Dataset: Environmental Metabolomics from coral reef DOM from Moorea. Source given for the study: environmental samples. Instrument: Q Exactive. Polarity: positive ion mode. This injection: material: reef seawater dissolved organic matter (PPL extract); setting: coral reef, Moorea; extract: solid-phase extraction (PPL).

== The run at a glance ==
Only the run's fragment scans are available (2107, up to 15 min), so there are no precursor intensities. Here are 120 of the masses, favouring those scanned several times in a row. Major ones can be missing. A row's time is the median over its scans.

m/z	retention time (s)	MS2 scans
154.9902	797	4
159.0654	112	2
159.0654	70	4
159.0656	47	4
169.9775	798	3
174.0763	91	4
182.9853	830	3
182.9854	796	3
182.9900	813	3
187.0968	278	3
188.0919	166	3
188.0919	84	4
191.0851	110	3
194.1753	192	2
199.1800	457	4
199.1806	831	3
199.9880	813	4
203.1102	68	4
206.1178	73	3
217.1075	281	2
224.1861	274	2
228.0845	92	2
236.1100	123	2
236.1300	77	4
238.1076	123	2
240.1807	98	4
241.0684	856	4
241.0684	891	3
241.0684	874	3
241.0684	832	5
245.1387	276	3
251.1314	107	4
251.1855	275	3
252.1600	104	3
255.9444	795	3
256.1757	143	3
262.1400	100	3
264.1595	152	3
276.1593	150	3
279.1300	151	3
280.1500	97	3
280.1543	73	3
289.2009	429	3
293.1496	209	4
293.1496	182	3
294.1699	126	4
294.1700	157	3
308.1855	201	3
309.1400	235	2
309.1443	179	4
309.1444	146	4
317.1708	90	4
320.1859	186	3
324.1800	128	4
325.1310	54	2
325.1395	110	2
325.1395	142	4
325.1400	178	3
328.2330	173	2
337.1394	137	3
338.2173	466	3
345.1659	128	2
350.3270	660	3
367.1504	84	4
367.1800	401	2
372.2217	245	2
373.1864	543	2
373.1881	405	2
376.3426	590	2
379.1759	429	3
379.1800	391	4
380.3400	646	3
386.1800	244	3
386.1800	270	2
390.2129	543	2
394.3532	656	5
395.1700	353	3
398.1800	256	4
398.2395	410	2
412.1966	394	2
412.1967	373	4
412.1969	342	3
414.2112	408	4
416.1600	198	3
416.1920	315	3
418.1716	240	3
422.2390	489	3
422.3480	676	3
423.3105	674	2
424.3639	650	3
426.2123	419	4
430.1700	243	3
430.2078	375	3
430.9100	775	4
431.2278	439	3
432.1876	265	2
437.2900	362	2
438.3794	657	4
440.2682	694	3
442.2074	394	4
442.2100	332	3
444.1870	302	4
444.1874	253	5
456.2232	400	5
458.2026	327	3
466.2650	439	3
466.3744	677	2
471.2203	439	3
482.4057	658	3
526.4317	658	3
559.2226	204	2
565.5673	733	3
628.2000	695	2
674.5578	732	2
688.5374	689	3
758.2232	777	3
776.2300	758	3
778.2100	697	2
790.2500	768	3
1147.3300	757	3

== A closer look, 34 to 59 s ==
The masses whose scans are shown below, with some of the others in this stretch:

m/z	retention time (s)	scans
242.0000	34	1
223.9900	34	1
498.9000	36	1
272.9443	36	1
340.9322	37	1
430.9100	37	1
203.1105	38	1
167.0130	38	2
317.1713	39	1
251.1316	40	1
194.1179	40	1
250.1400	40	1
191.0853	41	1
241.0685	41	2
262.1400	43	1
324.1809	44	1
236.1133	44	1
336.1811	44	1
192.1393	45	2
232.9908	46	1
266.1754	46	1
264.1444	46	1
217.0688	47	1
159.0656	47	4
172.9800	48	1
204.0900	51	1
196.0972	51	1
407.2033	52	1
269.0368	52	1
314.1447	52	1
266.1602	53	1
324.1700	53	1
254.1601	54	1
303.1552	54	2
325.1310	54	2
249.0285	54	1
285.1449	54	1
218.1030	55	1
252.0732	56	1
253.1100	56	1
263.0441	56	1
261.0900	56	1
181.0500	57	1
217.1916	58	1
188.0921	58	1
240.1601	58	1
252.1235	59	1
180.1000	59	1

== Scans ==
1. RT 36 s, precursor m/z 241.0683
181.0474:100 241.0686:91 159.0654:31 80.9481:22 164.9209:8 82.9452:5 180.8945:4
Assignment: Likely triacetin, CC(=O)OCC(COC(C)=O)OC(C)=O (C9H14O6, [M+Na]+). Estimated probability 0.83. Likely class: Glycerolipids.
Annotated peaks: m/z 241.0686 C9H14NaO6+ precursor; m/z 181.0474 C7H10NaO4+ (C2H4O2 lost); m/z 159.0654 C7H11O4+ (C2H3NaO2 lost)
Structure candidates for C9H14O6 [M+Na]+, most likely first: triacetin, CC(=O)OCC(COC(C)=O)OC(C)=O 83%; other 17%

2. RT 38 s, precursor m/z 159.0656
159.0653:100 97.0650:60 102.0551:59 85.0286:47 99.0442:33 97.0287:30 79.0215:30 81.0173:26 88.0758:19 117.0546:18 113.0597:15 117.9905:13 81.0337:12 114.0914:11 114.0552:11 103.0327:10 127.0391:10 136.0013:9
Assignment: Ion C7H11O4+, likely [M+H]+ of C7H10O4; structure open. This scan alone may not settle the call. Estimated probability 0.74.
Annotated peaks: m/z 159.0653 C7H11O4+ precursor; m/z 127.0391 C6H7O3+ (CH4O lost); m/z 117.0546 C5H9O3+ (C2H2O lost); m/z 113.0597 C6H9O2+ (CH2O2 lost); m/z 99.0442 C5H7O2+ (C2H4O2 lost); m/z 97.0650 C6H9O+ (CH2O3 lost); m/z 97.0287 C5H5O2+ (C2H6O2 lost); m/z 85.0286 C4H5O2+ (C3H6O2 lost); m/z 81.0337 C5H5O+ (C2H6O3 lost)
Structure candidates for C7H10O4 [M+H]+, most likely first: 4-methoxy-3a,4,6,6a-tetrahydro-3H-furo[2,3-c]furan-2-one, COC1OCC2OC(=O)CC21 4%; 4-methoxy-6,8-dioxabicyclo[3.2.1]octan-2-one, COC1CC(=O)C2COC1O2 3%; 2-methoxy-3,3a,6,6a-tetrahydro-2H-furo[2,3-c]furan-4-one, COC1CC2C(=O)OCC2O1 3%; other 90%

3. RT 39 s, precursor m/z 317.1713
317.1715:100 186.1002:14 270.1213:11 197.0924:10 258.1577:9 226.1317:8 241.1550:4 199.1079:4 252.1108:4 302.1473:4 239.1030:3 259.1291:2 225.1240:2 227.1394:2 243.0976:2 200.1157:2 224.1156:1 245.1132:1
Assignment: Ion C14H25N2O6+, likely [M+H]+ of C14H24N2O6; structure open. Estimated probability 1.00. Likely class: Carboxylic acids and derivatives.
Annotated peaks: m/z 317.1715 C14H25N2O6+ precursor; m/z 302.1473 C13H22N2O6+•; m/z 270.1213 C12H18N2O5+•; m/z 259.1291 C11H19N2O5+ (C3H6O lost); m/z 252.1108 C12H16N2O4+•; m/z 245.1132 C10H17N2O5+ (C4H8O lost); m/z 243.0976 C10H15N2O5+ (C4H10O lost); m/z 241.1550 C12H21N2O3+ (C2H4O3 lost); m/z 239.1030 C11H15N2O4+; m/z 227.1394 C11H19N2O3+ (C3H6O3 lost); m/z 226.1317 C11H18N2O3+•; m/z 225.1240 C11H17N2O3+ (C3H8O3 lost); m/z 199.1079 C9H15N2O3+ (C5H10O3 lost); m/z 197.0924 C9H13N2O3+ (C5H12O3 lost)

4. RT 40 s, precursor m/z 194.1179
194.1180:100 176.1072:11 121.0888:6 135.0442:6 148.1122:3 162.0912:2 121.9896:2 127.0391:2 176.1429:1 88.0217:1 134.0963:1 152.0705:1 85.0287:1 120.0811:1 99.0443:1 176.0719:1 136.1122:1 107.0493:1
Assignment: The ion is C11H16NO2+. Estimated probability 0.98.
Annotated peaks: m/z 194.1180 C11H16NO2+ precursor; m/z 176.1072 C11H14NO+ (H2O lost); m/z 162.0912 C10H12NO+ (CH4O lost); m/z 152.0705 C8H10NO2+ (C3H6 lost); m/z 148.1122 C10H14N+ (CH2O2 lost); m/z 136.1122 C9H14N+ (C2H2O2 lost); m/z 135.0442 C8H7O2+ (C3H9N lost); m/z 134.0963 C9H12N+ (C2H4O2 lost); m/z 121.0888 C8H11N+•; m/z 120.0811 C8H10N+ (C3H6O2 lost); m/z 107.0493 C7H7O+ (C4H9NO lost); m/z 99.0443 C5H7O2+ (C6H9N lost); m/z 85.0287 C4H5O2+ (C7H11N lost)

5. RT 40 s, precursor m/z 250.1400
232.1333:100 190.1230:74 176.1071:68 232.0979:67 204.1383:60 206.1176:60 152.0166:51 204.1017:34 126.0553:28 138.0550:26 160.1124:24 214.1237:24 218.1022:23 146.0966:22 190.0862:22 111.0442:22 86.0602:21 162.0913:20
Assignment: Low-mass fragments fit 126.0553 C6H8NO2+, 111.0442 C6H7O2+, 86.0602 C4H8NO+.

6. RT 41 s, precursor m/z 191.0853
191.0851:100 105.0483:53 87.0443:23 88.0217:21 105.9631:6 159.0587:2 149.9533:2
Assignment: Ion C7H15N2O2S+, likely [M+H]+ of C7H14N2O2S; structure open. Estimated probability 0.86. Likely class: Carboxylic acids and derivatives.
Annotated peaks: m/z 191.0851 C7H15N2O2S+ precursor; m/z 159.0587 C6H11N2OS+ (CH4O lost); m/z 105.0483 C3H9N2S+ (C4H6O2 lost); m/z 88.0217 C3H6NS+ (C4H9NO2 lost); m/z 87.0443 C4H7O2+ (C3H8N2S lost)

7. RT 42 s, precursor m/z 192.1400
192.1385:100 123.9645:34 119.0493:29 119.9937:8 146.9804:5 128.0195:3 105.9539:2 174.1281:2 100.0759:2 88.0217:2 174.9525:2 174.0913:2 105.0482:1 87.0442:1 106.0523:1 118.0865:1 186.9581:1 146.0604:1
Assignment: The ion is C12H18NO+.

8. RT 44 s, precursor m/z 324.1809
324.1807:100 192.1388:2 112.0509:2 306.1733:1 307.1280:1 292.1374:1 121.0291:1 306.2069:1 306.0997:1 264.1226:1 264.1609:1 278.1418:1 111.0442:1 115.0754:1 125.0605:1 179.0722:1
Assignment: Tentative composition C17H26NO5+.

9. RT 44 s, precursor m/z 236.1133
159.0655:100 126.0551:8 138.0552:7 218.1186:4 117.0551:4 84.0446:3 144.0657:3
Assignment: Likely triacetin, CC(=O)OCC(COC(C)=O)OC(C)=O (C9H14O6, [M+NH4]+). Estimated probability 0.79.
Annotated peaks: m/z 159.0655 C7H11O4+ (C2H7NO2 lost)
Structure candidates for C9H14O6 [M+NH4]+, most likely first: triacetin, CC(=O)OCC(COC(C)=O)OC(C)=O 79%; 1,1-diacetyloxypropan-2-yl acetate, CC(=O)OC(C)C(OC(C)=O)OC(C)=O 4%; other 17%

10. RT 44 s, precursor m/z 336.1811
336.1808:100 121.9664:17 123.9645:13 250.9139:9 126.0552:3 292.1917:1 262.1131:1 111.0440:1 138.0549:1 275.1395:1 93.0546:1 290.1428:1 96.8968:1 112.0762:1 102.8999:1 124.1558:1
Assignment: Tentative composition C18H26NO5+. This scan alone may not settle the call.

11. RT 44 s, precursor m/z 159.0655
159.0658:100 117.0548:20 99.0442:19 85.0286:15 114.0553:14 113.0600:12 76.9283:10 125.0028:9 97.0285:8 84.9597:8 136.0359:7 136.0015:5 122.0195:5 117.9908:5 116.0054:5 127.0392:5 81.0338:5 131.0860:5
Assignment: The ion is C7H11O4+. May be an in-source fragment.

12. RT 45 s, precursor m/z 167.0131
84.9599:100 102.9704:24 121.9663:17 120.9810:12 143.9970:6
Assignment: Likely inorganic or metal-containing ion. Estimated probability 0.80.

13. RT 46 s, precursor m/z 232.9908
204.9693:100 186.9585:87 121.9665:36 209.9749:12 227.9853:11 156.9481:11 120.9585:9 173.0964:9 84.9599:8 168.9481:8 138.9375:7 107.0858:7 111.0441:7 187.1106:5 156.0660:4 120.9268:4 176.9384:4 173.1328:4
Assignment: Likely inorganic or metal-containing ion. Estimated probability 0.80.

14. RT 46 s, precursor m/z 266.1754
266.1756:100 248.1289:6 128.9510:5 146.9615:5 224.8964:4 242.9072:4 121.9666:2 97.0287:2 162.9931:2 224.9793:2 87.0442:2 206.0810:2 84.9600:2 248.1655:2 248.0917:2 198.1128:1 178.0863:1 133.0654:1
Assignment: Ion C15H24NO3+, likely [M+H]+ of C15H23NO3; structure open.

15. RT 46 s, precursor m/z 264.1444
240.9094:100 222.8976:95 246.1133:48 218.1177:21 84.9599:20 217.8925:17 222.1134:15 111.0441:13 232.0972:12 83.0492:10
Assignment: Likely inorganic or metal-containing ion. Estimated probability 0.80.

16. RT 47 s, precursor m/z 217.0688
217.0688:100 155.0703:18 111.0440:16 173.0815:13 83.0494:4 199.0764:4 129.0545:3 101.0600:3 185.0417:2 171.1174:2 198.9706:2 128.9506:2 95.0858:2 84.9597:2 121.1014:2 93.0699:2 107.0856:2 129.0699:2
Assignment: Tentative composition C7H14NaO6+. This scan alone may not settle the call.

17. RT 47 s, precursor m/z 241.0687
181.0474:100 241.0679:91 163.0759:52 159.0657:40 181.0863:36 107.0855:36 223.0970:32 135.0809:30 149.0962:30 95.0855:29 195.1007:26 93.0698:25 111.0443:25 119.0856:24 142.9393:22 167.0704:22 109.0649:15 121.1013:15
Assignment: [M+Na]+ of C9H14O6; a weak lead is triacetin, CC(=O)OCC(COC(C)=O)OC(C)=O or something close to it. Estimated probability 0.61.
Annotated peaks: m/z 241.0679 C9H14NaO6+ precursor; m/z 181.0474 C7H10NaO4+ (C2H4O2 lost); m/z 167.0704 C9H11O3+; m/z 159.0657 C7H11O4+ (C2H3NaO2 lost); m/z 111.0443 C6H7O2+ (C3H7NaO4 lost); m/z 109.0649 C7H9O+ (C2H5NaO5 lost); m/z 95.0855 C7H11+ (C2H3NaO6 lost); m/z 93.0698 C7H9+ (C2H5NaO6 lost)

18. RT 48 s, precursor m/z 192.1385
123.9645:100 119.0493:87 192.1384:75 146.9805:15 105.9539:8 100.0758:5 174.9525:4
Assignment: The ion is C12H18NO+.

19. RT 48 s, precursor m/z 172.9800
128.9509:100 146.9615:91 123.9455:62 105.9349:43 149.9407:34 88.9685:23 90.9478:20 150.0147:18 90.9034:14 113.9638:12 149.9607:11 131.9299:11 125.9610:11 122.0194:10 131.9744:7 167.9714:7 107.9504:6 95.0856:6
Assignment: Likely inorganic or metal-containing ion. Estimated probability 0.80.

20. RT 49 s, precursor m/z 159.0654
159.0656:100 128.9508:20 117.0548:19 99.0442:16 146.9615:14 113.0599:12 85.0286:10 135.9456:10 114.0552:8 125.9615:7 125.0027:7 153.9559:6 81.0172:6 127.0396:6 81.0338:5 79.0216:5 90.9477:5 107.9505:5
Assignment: Ion C7H11O4+, likely [M+H]+ of C7H10O4; structure open.

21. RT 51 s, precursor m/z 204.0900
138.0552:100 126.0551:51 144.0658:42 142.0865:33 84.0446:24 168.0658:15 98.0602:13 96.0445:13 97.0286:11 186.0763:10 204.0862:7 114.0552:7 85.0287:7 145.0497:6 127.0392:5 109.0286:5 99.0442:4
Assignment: Low-mass fragments fit 138.0552 C7H8NO2+, 98.0602 C5H8NO+, 96.0445 C5H6NO+, 84.0446 C4H6NO+. Commonly read as 84.0446 (glutamate or glutamine fragment), though other structures fit.

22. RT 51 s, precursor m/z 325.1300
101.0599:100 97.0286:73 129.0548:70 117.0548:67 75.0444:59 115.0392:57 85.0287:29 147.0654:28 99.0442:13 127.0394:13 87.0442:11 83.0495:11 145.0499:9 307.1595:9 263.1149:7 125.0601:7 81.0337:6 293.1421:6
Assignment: Tentative formulas, best first: C17H17N4O3+, score 0.52. Top candidate: [M+H]+ of C17H16N4O3. Under C17H17N4O3+: fragment formulas: 129.0548 C6H9O3+, 127.0394 C6H7O3+, 125.0601 C7H9O2+, 117.0548 C5H9O3+, 115.0392 C5H7O3+, 101.0599 C5H9O2+, 99.0442 C5H7O2+, 97.0286 C5H5O2+, 87.0442 C4H7O2+, 85.0287 C4H5O2+, 83.0495 C5H7O+, 81.0337 C5H5O+, 75.0444 C3H7O2+.

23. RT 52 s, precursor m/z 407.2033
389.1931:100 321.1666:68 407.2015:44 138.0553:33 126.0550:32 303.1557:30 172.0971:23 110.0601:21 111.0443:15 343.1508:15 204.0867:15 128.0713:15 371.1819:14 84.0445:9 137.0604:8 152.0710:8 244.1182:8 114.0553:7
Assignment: Mass differences fit H2O to 389.1931, 2 H2O to 371.1819. Low-mass fragments fit 172.0971 C8H14NO3+, 152.0710 C8H10NO2+, 138.0553 C7H8NO2+, 137.0604 C8H9O2+, 128.0713 C6H10NO2+, 126.0550 C6H8NO2+, 114.0553 C5H8NO2+, 111.0443 C6H7O2+, 110.0601 C6H8NO+, 84.0445 C4H6NO+.

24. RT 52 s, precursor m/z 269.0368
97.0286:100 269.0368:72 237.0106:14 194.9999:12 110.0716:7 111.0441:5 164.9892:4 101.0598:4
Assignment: Mass differences fit CH4O to 237.0106. Tentative formulas, best first: C15H10O3P+, score 0.33.

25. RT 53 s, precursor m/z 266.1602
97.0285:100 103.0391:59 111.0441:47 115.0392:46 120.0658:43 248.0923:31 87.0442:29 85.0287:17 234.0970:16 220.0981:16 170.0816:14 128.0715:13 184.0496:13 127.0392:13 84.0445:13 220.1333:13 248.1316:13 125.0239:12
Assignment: Tentative composition C11H24NO6+. Estimated probability 0.88.
Annotated peaks: m/z 170.0816 C8H12NO3+; m/z 128.0715 C6H10NO2+; m/z 127.0392 C6H7O3+; m/z 125.0239 C6H5O3+; m/z 120.0658 C4H10NO3+ (C7H14O3 lost); m/z 115.0392 C5H7O3+; m/z 111.0441 C6H7O2+; m/z 103.0391 C4H7O3+ (C7H17NO3 lost); m/z 97.0285 C5H5O2+; m/z 87.0442 C4H7O2+ (C7H17NO4 lost); m/z 85.0287 C4H5O2+; m/z 84.0445 C4H6NO+

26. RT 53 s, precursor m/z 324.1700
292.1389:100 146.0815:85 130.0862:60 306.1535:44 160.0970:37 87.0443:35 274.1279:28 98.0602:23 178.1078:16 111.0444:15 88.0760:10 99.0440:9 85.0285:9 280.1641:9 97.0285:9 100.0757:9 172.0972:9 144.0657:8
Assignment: Low-mass fragments fit 172.0972 C8H14NO3+, 160.0970 C7H14NO3+, 146.0815 C6H12NO3+, 144.0657 C6H10NO3+, 130.0862 C6H12NO2+, 111.0444 C6H7O2+, 100.0757 C5H10NO+, 99.0440 C5H7O2+, 98.0602 C5H8NO+, 97.0285 C5H5O2+, 88.0760 C4H10NO+, 87.0443 C4H7O2+, 85.0285 C4H5O2+.

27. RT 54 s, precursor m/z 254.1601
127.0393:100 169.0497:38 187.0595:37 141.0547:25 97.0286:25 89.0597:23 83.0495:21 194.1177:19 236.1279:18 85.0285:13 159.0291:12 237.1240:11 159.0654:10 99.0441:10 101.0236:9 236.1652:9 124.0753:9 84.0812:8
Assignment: Tentative composition C10H24NO6+. The call may need more than this one scan. Estimated probability 0.67.
Annotated peaks: m/z 159.0654 C7H11O4+; m/z 141.0547 C7H9O3+; m/z 127.0393 C6H7O3+; m/z 101.0236 C4H5O3+; m/z 99.0441 C5H7O2+; m/z 97.0286 C5H5O2+; m/z 89.0597 C4H9O2+ (C6H15NO4 lost); m/z 85.0285 C4H5O2+; m/z 83.0495 C5H7O+
Structure candidates for C10H20O6 [M+NH4]+, most likely first: O=CCOCCOCCOCCOCCO 16%; OCCOCCOCCOCC1OCCO1 (in silico) 6%; other 78%

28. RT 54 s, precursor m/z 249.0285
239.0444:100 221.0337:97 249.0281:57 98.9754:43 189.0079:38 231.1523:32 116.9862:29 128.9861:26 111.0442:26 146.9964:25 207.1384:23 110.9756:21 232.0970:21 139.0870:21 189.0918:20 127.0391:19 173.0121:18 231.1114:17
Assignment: Reads as calcium adduct ion (CaC7H13O7+). Estimated probability 0.84.

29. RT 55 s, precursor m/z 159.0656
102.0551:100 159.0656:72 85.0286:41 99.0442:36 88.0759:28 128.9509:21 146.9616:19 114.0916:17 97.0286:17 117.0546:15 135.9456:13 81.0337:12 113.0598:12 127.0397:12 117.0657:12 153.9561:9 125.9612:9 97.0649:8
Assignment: Ion C7H11O4+, likely [M+H]+ of C7H10O4; structure open.

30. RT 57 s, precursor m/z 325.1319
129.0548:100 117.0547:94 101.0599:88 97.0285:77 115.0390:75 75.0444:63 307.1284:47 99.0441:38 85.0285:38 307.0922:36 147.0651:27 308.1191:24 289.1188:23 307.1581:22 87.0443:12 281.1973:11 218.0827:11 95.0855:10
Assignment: Low-mass fragments fit 129.0548 C6H9O3+, 117.0547 C5H9O3+, 115.0390 C5H7O3+, 101.0599 C5H9O2+, 99.0441 C5H7O2+, 97.0285 C5H5O2+, 95.0855 C7H11+, 87.0443 C4H7O2+, 85.0285 C4H5O2+, 75.0444 C3H7O2+. Tentative formulas, best first: C13H25O7S+, score 0.19; C15H22N2O4P+, score 0.15.

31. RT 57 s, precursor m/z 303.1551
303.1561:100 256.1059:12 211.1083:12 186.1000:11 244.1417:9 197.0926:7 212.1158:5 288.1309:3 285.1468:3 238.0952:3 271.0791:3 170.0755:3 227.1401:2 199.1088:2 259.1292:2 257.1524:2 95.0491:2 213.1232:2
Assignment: Ion C13H23N2O6+, likely [M+H]+ of C13H22N2O6; structure open. Estimated probability 0.95. Likely class: Carboxylic acids and derivatives.
Annotated peaks: m/z 303.1561 C13H23N2O6+ precursor; m/z 288.1309 C12H20N2O6+•; m/z 259.1292 C11H19N2O5+ (C2H4O lost); m/z 256.1059 C11H16N2O5+•; m/z 238.0952 C11H14N2O4+•; m/z 227.1401 C11H19N2O3+ (C2H4O3 lost); m/z 213.1232 C10H17N2O3+ (C3H6O3 lost); m/z 212.1158 C10H16N2O3+•; m/z 211.1083 C10H15N2O3+ (C3H8O3 lost); m/z 199.1088 C9H15N2O3+ (C4H8O3 lost); m/z 197.0926 C9H13N2O3+ (C4H10O3 lost); m/z 95.0491 C6H7O+

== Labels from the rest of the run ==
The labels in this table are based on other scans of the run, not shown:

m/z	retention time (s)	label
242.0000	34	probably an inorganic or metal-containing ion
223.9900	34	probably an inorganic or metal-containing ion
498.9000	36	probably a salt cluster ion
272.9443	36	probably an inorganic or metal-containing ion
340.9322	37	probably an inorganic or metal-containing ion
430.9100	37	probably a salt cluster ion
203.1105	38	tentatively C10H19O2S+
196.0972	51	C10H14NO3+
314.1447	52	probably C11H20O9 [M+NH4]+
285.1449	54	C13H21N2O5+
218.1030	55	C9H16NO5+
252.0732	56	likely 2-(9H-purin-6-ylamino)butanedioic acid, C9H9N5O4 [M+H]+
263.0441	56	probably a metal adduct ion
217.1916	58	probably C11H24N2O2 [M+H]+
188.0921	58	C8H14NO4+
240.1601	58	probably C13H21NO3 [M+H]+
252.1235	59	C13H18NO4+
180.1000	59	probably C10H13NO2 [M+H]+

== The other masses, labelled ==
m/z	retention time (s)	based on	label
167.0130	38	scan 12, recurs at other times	probably an inorganic or metal-containing ion (perhaps background, or a peak's tail)
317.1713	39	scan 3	probably C14H24N2O6 [M+H]+
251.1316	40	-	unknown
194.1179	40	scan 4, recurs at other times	C11H16NO2+ (perhaps background, or a peak's tail)
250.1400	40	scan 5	unknown
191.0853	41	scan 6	probably C7H14N2O2S [M+H]+
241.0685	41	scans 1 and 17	likely triacetin, C9H14O6 [M+Na]+
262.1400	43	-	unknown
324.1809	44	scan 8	tentatively C17H26NO5+
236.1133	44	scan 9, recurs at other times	likely triacetin, C9H14O6 [M+NH4]+ (perhaps background, or a peak's tail)
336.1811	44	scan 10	tentatively C18H26NO5+
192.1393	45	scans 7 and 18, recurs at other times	probably C12H18NO+ (perhaps background, or a peak's tail)
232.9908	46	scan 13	probably an inorganic or metal-containing ion
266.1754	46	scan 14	probably C15H23NO3 [M+H]+
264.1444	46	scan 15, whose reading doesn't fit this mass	unknown
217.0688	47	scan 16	tentatively C7H14NaO6+
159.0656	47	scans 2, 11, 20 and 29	probably C7H10O4 [M+H]+
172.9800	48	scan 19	probably an inorganic or metal-containing ion
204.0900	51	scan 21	unknown
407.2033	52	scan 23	unknown
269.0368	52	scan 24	unknown
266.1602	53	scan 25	tentatively C11H24NO6+
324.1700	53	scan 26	unknown
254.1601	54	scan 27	tentatively C10H24NO6+
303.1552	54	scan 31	probably C13H22N2O6 [M+H]+
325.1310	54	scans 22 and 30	unknown
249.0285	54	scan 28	probably a calcium adduct ion
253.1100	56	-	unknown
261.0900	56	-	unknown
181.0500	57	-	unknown